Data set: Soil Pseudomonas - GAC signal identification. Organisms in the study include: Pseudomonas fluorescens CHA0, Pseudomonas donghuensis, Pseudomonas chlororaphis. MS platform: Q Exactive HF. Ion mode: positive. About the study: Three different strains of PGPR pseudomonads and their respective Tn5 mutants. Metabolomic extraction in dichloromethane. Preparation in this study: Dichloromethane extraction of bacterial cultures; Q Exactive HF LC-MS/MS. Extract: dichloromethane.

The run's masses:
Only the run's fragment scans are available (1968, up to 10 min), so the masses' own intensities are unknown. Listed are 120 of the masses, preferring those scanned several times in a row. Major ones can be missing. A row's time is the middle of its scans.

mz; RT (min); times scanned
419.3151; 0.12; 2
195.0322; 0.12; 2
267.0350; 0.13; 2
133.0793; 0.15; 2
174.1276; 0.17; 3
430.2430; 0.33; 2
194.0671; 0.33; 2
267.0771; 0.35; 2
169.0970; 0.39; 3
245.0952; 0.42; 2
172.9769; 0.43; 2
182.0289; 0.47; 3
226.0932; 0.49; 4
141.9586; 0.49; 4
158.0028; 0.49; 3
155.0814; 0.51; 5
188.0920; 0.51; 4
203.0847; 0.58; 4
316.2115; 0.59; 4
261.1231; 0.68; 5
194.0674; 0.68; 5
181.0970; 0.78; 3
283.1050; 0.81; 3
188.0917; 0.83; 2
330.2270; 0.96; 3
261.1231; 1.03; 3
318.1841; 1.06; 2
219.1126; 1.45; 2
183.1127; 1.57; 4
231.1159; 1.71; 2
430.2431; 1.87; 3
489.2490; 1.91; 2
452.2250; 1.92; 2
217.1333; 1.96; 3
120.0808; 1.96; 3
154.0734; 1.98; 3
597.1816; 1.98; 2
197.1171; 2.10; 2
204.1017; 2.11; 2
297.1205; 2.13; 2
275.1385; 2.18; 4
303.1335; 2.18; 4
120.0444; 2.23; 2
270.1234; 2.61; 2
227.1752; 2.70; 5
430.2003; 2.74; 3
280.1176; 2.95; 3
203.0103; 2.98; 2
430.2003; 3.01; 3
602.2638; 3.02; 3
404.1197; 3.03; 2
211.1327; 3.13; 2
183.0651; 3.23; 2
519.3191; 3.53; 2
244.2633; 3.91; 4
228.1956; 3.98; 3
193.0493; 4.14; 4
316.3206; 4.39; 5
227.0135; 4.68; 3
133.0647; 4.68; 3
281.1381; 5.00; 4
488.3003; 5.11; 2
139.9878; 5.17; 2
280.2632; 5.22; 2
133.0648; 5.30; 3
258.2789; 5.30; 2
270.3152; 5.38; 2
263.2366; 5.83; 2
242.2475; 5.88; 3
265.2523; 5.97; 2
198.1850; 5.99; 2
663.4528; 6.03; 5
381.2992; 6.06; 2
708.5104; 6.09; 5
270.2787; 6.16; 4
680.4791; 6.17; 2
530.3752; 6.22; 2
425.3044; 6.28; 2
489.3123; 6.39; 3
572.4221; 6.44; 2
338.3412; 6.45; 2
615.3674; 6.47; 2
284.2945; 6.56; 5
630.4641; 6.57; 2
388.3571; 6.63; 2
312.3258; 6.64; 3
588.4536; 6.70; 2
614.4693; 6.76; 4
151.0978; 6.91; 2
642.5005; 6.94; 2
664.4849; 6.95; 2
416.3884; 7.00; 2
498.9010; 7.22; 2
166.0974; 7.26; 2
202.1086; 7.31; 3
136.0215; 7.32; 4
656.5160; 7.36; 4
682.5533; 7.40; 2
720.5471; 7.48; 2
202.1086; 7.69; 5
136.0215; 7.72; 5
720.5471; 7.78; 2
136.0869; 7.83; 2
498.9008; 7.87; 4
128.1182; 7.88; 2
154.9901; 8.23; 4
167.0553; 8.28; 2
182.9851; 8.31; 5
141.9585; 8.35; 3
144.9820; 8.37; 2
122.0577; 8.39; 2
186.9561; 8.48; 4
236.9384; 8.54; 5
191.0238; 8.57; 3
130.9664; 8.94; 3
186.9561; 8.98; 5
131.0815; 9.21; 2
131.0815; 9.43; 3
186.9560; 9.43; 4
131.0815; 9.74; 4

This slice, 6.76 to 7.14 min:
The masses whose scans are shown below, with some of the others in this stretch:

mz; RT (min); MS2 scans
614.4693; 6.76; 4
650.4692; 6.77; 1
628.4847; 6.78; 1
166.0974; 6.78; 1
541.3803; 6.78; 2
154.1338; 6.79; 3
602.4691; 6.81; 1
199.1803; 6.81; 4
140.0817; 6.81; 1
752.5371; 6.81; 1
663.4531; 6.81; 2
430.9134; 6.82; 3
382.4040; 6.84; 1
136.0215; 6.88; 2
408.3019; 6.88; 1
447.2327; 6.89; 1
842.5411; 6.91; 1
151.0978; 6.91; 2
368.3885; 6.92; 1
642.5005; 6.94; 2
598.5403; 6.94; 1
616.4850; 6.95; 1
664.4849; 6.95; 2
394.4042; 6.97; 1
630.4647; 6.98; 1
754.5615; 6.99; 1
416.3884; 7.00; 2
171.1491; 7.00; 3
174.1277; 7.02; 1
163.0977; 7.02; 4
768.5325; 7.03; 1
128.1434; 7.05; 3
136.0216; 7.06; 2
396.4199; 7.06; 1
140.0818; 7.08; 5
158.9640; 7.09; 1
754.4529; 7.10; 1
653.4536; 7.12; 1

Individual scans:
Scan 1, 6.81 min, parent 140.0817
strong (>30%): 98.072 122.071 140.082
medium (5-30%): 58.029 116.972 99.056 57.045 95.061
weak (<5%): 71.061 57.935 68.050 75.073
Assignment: The ion is C6H10N3O+.
Peak formulas, by exact mass: 57.045 = C2H5N2+ (C4H5NO lost); 58.029 = C2H4NO+ (C4H6N2 lost); 71.061 = C3H7N2+ (C3H3NO lost); 95.061 = C5H7N2+ (CH3NO lost); 98.072 = C4H8N3+ (C2H2O lost); 99.056 = C4H7N2O+ (C2H3N lost); 122.071 = C6H8N3+ (H2O lost); 140.082 = precursor

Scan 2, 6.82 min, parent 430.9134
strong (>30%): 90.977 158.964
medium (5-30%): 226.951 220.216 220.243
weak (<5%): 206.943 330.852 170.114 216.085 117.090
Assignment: Likely salt cluster ion.

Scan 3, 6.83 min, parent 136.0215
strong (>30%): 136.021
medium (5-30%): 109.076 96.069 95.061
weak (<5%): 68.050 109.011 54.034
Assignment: Best ion formula, uncertain: C7H6NS+.

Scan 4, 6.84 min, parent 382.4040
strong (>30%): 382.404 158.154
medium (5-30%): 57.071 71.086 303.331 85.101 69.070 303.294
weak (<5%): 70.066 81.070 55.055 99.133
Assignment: Likely formula C25H51NO ([M+H]+, ion C25H52NO+).
Peak formulas, by exact mass: 55.055 = C4H7+; 57.071 = C4H9+; 69.070 = C5H9+; 70.066 = C4H8N+; 71.086 = C5H11+; 81.070 = C6H9+; 85.101 = C6H13+; 158.154 = C9H20NO+; 382.404 = precursor

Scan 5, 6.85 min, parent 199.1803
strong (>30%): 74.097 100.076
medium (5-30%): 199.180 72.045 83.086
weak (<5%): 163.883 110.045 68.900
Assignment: Likely formula C11H22N2O ([M+H]+, ion C11H23N2O+). Likely class: Organic carbonic acids and derivatives.
Peak formulas, by exact mass: 72.045 = C3H6NO+ (C8H17N lost); 74.097 = C4H12N+ (C7H11NO lost); 83.086 = C6H11+ (C5H12N2O lost); 100.076 = C5H10NO+ (C6H13N lost); 199.180 = precursor
Candidates for C11H22N2O [M+H]+, with the chance of each: 3-cyclohexyl-1,1-diethylurea, CCN(CC)C(=O)NC1CCCCC1, p=20%; not listed, p=80%

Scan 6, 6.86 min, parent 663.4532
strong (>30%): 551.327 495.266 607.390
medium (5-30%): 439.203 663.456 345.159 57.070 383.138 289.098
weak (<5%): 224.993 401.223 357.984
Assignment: Neutral formula C42H63O4P ([M+H]+); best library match Tris(2,4-di-tert-butylphenyl)phosphate, SMILES CC(C)(C)c1ccc(OP(=O)(Oc2ccc(C(C)(C)C)cc2C(C)(C)C)Oc2ccc(C(C)(C)C)cc2C(C)(C)C)c(C(C)(C)C)c1. Class: Organic phosphoric acids and derivatives.
Peak formulas, by exact mass: 439.203 = C26H32O4P+; 495.266 = C30H40O4P+ (C12H24 lost); 551.327 = C34H48O4P+ (C8H16 lost); 607.390 = C38H56O4P+ (C4H8 lost); 663.456 = precursor

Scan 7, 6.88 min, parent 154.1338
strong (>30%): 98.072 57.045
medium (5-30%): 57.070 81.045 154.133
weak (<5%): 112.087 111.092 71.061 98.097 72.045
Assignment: Likely formula C8H15N3 ([M+H]+, ion C8H16N3+).
Peak formulas, by exact mass: 57.045 = C2H5N2+ (C6H11N lost); 57.070 = C4H9+ (C4H7N3 lost); 81.045 = C4H5N2+ (C4H11N lost); 98.072 = C4H8N3+ (C4H8 lost); 112.087 = C5H10N3+ (C3H6 lost); 154.133 = precursor

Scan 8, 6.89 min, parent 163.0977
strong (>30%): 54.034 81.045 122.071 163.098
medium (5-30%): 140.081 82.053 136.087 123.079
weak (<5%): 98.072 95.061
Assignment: The ion is C8H11N4+.
Peak formulas, by exact mass: 54.034 = C3H4N+ (C5H7N3 lost); 81.045 = C4H5N2+ (C4H6N2 lost); 122.071 = C6H8N3+ (C2H3N lost); 136.087 = C7H10N3+ (HCN lost); 163.098 = precursor

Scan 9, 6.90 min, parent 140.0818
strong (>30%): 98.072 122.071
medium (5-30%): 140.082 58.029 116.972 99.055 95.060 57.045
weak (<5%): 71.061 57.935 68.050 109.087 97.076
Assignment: Likely formula C6H9N3O ([M+H]+, ion C6H10N3O+).
Peak formulas, by exact mass: 57.045 = C2H5N2+ (C4H5NO lost); 58.029 = C2H4NO+ (C4H6N2 lost); 71.061 = C3H7N2+ (C3H3NO lost); 95.060 = C5H7N2+ (CH3NO lost); 98.072 = C4H8N3+ (C2H2O lost); 99.055 = C4H7N2O+ (C2H3N lost); 122.071 = C6H8N3+ (H2O lost); 140.082 = precursor

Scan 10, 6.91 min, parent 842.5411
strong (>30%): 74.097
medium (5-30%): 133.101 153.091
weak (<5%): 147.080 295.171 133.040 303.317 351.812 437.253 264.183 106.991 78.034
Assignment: Low-mass fragments fit 133.101 C10H13+, 74.097 C4H12N+.

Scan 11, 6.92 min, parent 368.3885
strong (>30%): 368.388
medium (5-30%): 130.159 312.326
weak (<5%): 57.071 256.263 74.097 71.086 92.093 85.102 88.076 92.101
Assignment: [M+H]+ of C24H49NO; a weak lead is N,N-dibutylhexadecanamide, CCCCCCCCCCCCCCCC(=O)N(CCCC)CCCC or something close to it. Likely class: Fatty Acyls.
Peak formulas, by exact mass: 57.071 = C4H9+; 71.086 = C5H11+; 74.097 = C4H12N+; 85.102 = C6H13+; 88.076 = C4H10NO+; 130.159 = C8H20N+; 256.263 = C16H34NO+ (C8H16 lost); 312.326 = C20H42NO+ (C4H8 lost); 368.388 = precursor

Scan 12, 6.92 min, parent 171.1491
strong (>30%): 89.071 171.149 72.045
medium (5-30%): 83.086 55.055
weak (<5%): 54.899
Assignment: Likely formula C9H18N2O ([M+H]+, ion C9H19N2O+).
Peak formulas, by exact mass: 55.055 = C4H7+ (C5H12N2O lost); 72.045 = C3H6NO+ (C6H13N lost); 83.086 = C6H11+ (C3H8N2O lost); 89.071 = C3H9N2O+ (C6H10 lost); 171.149 = precursor
Candidates for C9H18N2O [M+H]+, with the chance of each: 3-Cyclohexyl-1,1-dimethylurea, CN(C)C(=O)NC1CCCCC1, p=28%; not listed, p=72%

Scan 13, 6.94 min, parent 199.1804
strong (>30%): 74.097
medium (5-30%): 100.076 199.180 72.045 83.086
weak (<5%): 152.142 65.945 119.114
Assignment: Likely formula C11H22N2O ([M+H]+, ion C11H23N2O+). Likely class: Organic carbonic acids and derivatives.
Peak formulas, by exact mass: 72.045 = C3H6NO+ (C8H17N lost); 74.097 = C4H12N+ (C7H11NO lost); 83.086 = C6H11+ (C5H12N2O lost); 100.076 = C5H10NO+ (C6H13N lost); 199.180 = precursor
Candidates for C11H22N2O [M+H]+, with the chance of each: 3-cyclohexyl-1,1-diethylurea, CCN(CC)C(=O)NC1CCCCC1, p=20%; not listed, p=80%

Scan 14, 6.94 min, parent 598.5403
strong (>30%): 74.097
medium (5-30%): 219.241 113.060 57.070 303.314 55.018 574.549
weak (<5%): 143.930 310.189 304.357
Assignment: Best ion formula, uncertain: C36H72NO5+.
Peak formulas, by exact mass: 55.018 = C3H3O+; 57.070 = C4H9+; 74.097 = C4H12N+; 113.060 = C6H9O2+

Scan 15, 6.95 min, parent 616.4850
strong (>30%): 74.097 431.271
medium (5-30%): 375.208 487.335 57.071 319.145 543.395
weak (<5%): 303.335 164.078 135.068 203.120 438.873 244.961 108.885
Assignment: Low-mass fragments fit 74.097 C4H12N+. Formula candidates: C38H67NO3P+, score 0.21.

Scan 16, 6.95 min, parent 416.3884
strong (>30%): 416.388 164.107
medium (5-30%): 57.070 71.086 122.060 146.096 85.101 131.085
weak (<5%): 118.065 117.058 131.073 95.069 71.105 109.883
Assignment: Likely formula C28H49NO ([M+H]+, ion C28H50NO+).
Peak formulas, by exact mass: 57.070 = C4H9+; 71.086 = C5H11+; 85.101 = C6H13+; 118.065 = C8H8N+; 122.060 = C7H8NO+; 131.085 = C10H11+; 146.096 = C10H12N+; 164.107 = C10H14NO+; 416.388 = precursor

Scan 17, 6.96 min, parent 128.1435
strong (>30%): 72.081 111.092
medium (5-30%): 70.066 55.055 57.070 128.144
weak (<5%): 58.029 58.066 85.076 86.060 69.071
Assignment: Likely formula C8H17N ([M+H]+, ion C8H18N+). Likely class: Organonitrogen compounds.
Peak formulas, by exact mass: 55.055 = C4H7+ (C4H11N lost); 57.070 = C4H9+ (C4H9N lost); 58.066 = C3H8N+ (C5H10 lost); 70.066 = C4H8N+ (C4H10 lost); 72.081 = C4H10N+ (C4H8 lost); 128.144 = precursor

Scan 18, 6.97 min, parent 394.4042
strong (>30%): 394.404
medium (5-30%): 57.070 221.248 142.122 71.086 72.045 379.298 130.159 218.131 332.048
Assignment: Best ion formula, uncertain: C26H52NO+.
Peak formulas, by exact mass: 57.070 = C4H9+; 71.086 = C5H11+; 72.045 = C3H6NO+; 130.159 = C8H20N+; 142.122 = C8H16NO+; 394.404 = precursor

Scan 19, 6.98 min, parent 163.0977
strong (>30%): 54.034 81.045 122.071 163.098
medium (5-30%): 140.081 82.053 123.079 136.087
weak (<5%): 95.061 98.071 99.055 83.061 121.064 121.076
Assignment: The ion is C8H11N4+.
Peak formulas, by exact mass: 54.034 = C3H4N+ (C5H7N3 lost); 81.045 = C4H5N2+ (C4H6N2 lost); 95.061 = C5H7N2+ (C3H4N2 lost); 98.071 = C4H8N3+ (C4H3N lost); 122.071 = C6H8N3+ (C2H3N lost); 136.087 = C7H10N3+ (HCN lost); 163.098 = precursor

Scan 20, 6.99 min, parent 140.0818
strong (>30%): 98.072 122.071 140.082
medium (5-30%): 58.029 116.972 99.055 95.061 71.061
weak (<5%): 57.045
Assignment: Likely formula C6H9N3O ([M+H]+, ion C6H10N3O+). Likely class: Organonitrogen compounds.
Peak formulas, by exact mass: 57.045 = C2H5N2+ (C4H5NO lost); 58.029 = C2H4NO+ (C4H6N2 lost); 71.061 = C3H7N2+ (C3H3NO lost); 95.061 = C5H7N2+ (CH3NO lost); 98.072 = C4H8N3+ (C2H2O lost); 99.055 = C4H7N2O+ (C2H3N lost); 122.071 = C6H8N3+ (H2O lost); 140.082 = precursor
Candidates for C6H9N3O [M+H]+, with the chance of each: N-(1-methylpyrazol-4-yl)acetamide, CC(=O)Nc1cnn(C)c1, p=7%; N-(2-methyl-1H-imidazol-5-yl)acetamide, CC(=O)Nc1cnc(C)[nH]1, p=6%; not listed, p=87%

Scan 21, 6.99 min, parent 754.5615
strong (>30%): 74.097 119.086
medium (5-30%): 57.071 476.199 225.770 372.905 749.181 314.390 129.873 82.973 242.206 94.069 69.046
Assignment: Low-mass fragments fit 119.086 C9H11+, 74.097 C4H12N+. Formula candidates: C46H76NO7+, score 0.15.

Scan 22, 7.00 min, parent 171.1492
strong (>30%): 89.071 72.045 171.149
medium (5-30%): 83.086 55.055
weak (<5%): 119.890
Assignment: Likely formula C9H18N2O ([M+H]+, ion C9H19N2O+).
Peak formulas, by exact mass: 55.055 = C4H7+ (C5H12N2O lost); 72.045 = C3H6NO+ (C6H13N lost); 83.086 = C6H11+ (C3H8N2O lost); 89.071 = C3H9N2O+ (C6H10 lost); 171.149 = precursor
Candidates for C9H18N2O [M+H]+, with the chance of each: 3-Cyclohexyl-1,1-dimethylurea, CN(C)C(=O)NC1CCCCC1, p=28%; not listed, p=72%

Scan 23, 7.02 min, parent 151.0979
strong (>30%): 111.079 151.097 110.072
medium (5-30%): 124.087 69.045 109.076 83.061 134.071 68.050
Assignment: The ion is C7H11N4+.
Peak formulas, by exact mass: 68.050 = C4H6N+ (C3H5N3 lost); 69.045 = C3H5N2+ (C4H6N2 lost); 83.061 = C4H7N2+ (C3H4N2 lost); 109.076 = C6H9N2+ (CH2N2 lost); 110.072 = C5H8N3+ (C2H3N lost); 124.087 = C6H10N3+ (HCN lost); 134.071 = C7H8N3+ (NH3 lost); 151.097 = precursor

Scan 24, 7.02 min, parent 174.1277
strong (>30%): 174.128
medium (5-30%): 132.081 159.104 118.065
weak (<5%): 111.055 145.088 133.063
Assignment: [M+H]+ of C12H15N, probably 2,2,4-Trimethyl-1,2-dihydroquinoline, CC1=CC(C)(C)Nc2ccccc21. Likely class: Quinolines and derivatives.
Peak formulas, by exact mass: 118.065 = C8H8N+ (C4H8 lost); 132.081 = C9H10N+ (C3H6 lost); 145.088 = C10H11N+•; 159.104 = C11H13N+•; 174.128 = precursor
Candidates for C12H15N [M+H]+, with the chance of each: 2,2,4-Trimethyl-1,2-dihydroquinoline, CC1=CC(C)(C)Nc2ccccc21, p=83%; not listed, p=17%

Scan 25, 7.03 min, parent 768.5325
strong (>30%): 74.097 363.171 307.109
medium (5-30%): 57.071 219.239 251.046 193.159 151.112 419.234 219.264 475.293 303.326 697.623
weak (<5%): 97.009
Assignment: Low-mass fragments fit 151.112 C10H15O+, 74.097 C4H12N+.

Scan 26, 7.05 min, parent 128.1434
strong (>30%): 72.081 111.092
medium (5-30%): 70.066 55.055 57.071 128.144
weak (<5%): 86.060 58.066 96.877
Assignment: Likely formula C8H17N ([M+H]+, ion C8H18N+). Likely class: Organonitrogen compounds.
Peak formulas, by exact mass: 55.055 = C4H7+ (C4H11N lost); 57.071 = C4H9+ (C4H9N lost); 70.066 = C4H8N+ (C4H10 lost); 72.081 = C4H10N+ (C4H8 lost); 128.144 = precursor

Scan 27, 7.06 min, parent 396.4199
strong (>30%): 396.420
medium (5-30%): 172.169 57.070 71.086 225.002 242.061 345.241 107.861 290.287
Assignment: Likely formula C26H53NO ([M+H]+, ion C26H54NO+).
Peak formulas, by exact mass: 57.070 = C4H9+; 71.086 = C5H11+; 172.169 = C10H22NO+; 396.420 = precursor
Candidates for C26H53NO [M+H]+, with the chance of each: N-hexadecyldecanamide, CCCCCCCCCCCCCCCCNC(=O)CCCCCCCCC, p=34%; 1-(hexadecylamino)dec-1-en-2-ol, CCCCCCCCCCCCCCCCNC=C(O)CCCCCCCC, p=4%; Hexacosanamide, CCCCCCCCCCCCCCCCCCCCCCCCCC(N)=O, p=4%; not listed, p=58%

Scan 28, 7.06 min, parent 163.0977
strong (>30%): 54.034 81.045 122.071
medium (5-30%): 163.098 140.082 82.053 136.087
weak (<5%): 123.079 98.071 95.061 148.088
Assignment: The ion is C8H11N4+.
Peak formulas, by exact mass: 54.034 = C3H4N+ (C5H7N3 lost); 81.045 = C4H5N2+ (C4H6N2 lost); 122.071 = C6H8N3+ (C2H3N lost); 136.087 = C7H10N3+ (HCN lost); 163.098 = precursor

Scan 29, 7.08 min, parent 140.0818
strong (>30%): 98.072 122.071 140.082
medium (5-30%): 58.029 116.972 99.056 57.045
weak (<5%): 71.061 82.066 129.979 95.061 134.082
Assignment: Likely formula C6H9N3O ([M+H]+, ion C6H10N3O+). Likely class: Organonitrogen compounds.
Peak formulas, by exact mass: 57.045 = C2H5N2+ (C4H5NO lost); 58.029 = C2H4NO+ (C4H6N2 lost); 71.061 = C3H7N2+ (C3H3NO lost); 98.072 = C4H8N3+ (C2H2O lost); 99.056 = C4H7N2O+ (C2H3N lost); 122.071 = C6H8N3+ (H2O lost); 140.082 = precursor
Candidates for C6H9N3O [M+H]+, with the chance of each: N-(1-methylpyrazol-4-yl)acetamide, CC(=O)Nc1cnn(C)c1, p=7%; N-(2-methyl-1H-imidazol-5-yl)acetamide, CC(=O)Nc1cnc(C)[nH]1, p=6%; not listed, p=87%

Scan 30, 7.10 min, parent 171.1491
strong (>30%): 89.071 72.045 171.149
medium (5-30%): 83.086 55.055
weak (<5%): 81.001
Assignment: Likely formula C9H18N2O ([M+H]+, ion C9H19N2O+).
Peak formulas, by exact mass: 55.055 = C4H7+ (C5H12N2O lost); 72.045 = C3H6NO+ (C6H13N lost); 83.086 = C6H11+ (C3H8N2O lost); 89.071 = C3H9N2O+ (C6H10 lost); 171.149 = precursor
Candidates for C9H18N2O [M+H]+, with the chance of each: 3-Cyclohexyl-1,1-dimethylurea, CN(C)C(=O)NC1CCCCC1, p=28%; not listed, p=72%

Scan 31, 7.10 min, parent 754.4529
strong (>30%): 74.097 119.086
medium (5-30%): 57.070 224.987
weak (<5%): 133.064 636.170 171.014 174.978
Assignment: Low-mass fragments fit 119.086 C9H11+, 74.097 C4H12N+.

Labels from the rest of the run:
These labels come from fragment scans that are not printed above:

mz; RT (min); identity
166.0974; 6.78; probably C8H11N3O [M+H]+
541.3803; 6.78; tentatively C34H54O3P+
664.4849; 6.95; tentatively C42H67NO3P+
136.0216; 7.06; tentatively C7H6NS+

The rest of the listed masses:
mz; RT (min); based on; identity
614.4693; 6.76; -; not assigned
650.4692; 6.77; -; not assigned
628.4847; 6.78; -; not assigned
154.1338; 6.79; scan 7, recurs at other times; probably C8H15N3 [M+H]+ (perhaps background, or a peak's tail)
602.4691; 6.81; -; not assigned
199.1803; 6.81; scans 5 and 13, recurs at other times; probably C11H22N2O [M+H]+ (perhaps background, or a peak's tail)
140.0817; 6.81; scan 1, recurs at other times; C6H10N3O+ (perhaps background, or a peak's tail)
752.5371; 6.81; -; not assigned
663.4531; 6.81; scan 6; putatively Tris(2,4-di-tert-butylphenyl)phosphate, C42H63O4P [M+H]+, usually a lab contaminant
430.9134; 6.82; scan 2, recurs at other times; probably a salt cluster ion (perhaps background, or a peak's tail)
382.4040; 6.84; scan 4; probably C25H51NO [M+H]+
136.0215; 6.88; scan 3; tentatively C7H6NS+
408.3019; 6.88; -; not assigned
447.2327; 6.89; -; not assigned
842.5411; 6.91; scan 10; not assigned
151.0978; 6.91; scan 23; C7H11N4+
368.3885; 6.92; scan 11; tentatively N,N-dibutylhexadecanamide or an isomer, C24H49NO [M+H]+, usually a lab contaminant
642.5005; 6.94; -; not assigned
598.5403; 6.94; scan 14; tentatively C36H72NO5+
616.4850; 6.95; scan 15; not assigned
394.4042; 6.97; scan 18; tentatively C26H52NO+
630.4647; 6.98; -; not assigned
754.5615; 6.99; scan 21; not assigned
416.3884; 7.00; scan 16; probably C28H49NO [M+H]+
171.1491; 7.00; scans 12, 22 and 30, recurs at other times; probably C9H18N2O [M+H]+ (perhaps background, or a peak's tail)
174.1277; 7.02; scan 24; likely 2,2,4-Trimethyl-1,2-dihydroquinoline, C12H15N [M+H]+, usually a lab contaminant
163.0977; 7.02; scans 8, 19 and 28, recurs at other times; C8H11N4+ (perhaps background, or a peak's tail)
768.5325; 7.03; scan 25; not assigned
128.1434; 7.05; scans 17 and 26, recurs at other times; probably C8H17N [M+H]+ (perhaps background, or a peak's tail)
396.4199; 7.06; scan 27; probably C26H53NO [M+H]+
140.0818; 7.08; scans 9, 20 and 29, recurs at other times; probably C6H9N3O [M+H]+ (perhaps background, or a peak's tail)
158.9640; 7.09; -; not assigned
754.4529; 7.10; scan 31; not assigned
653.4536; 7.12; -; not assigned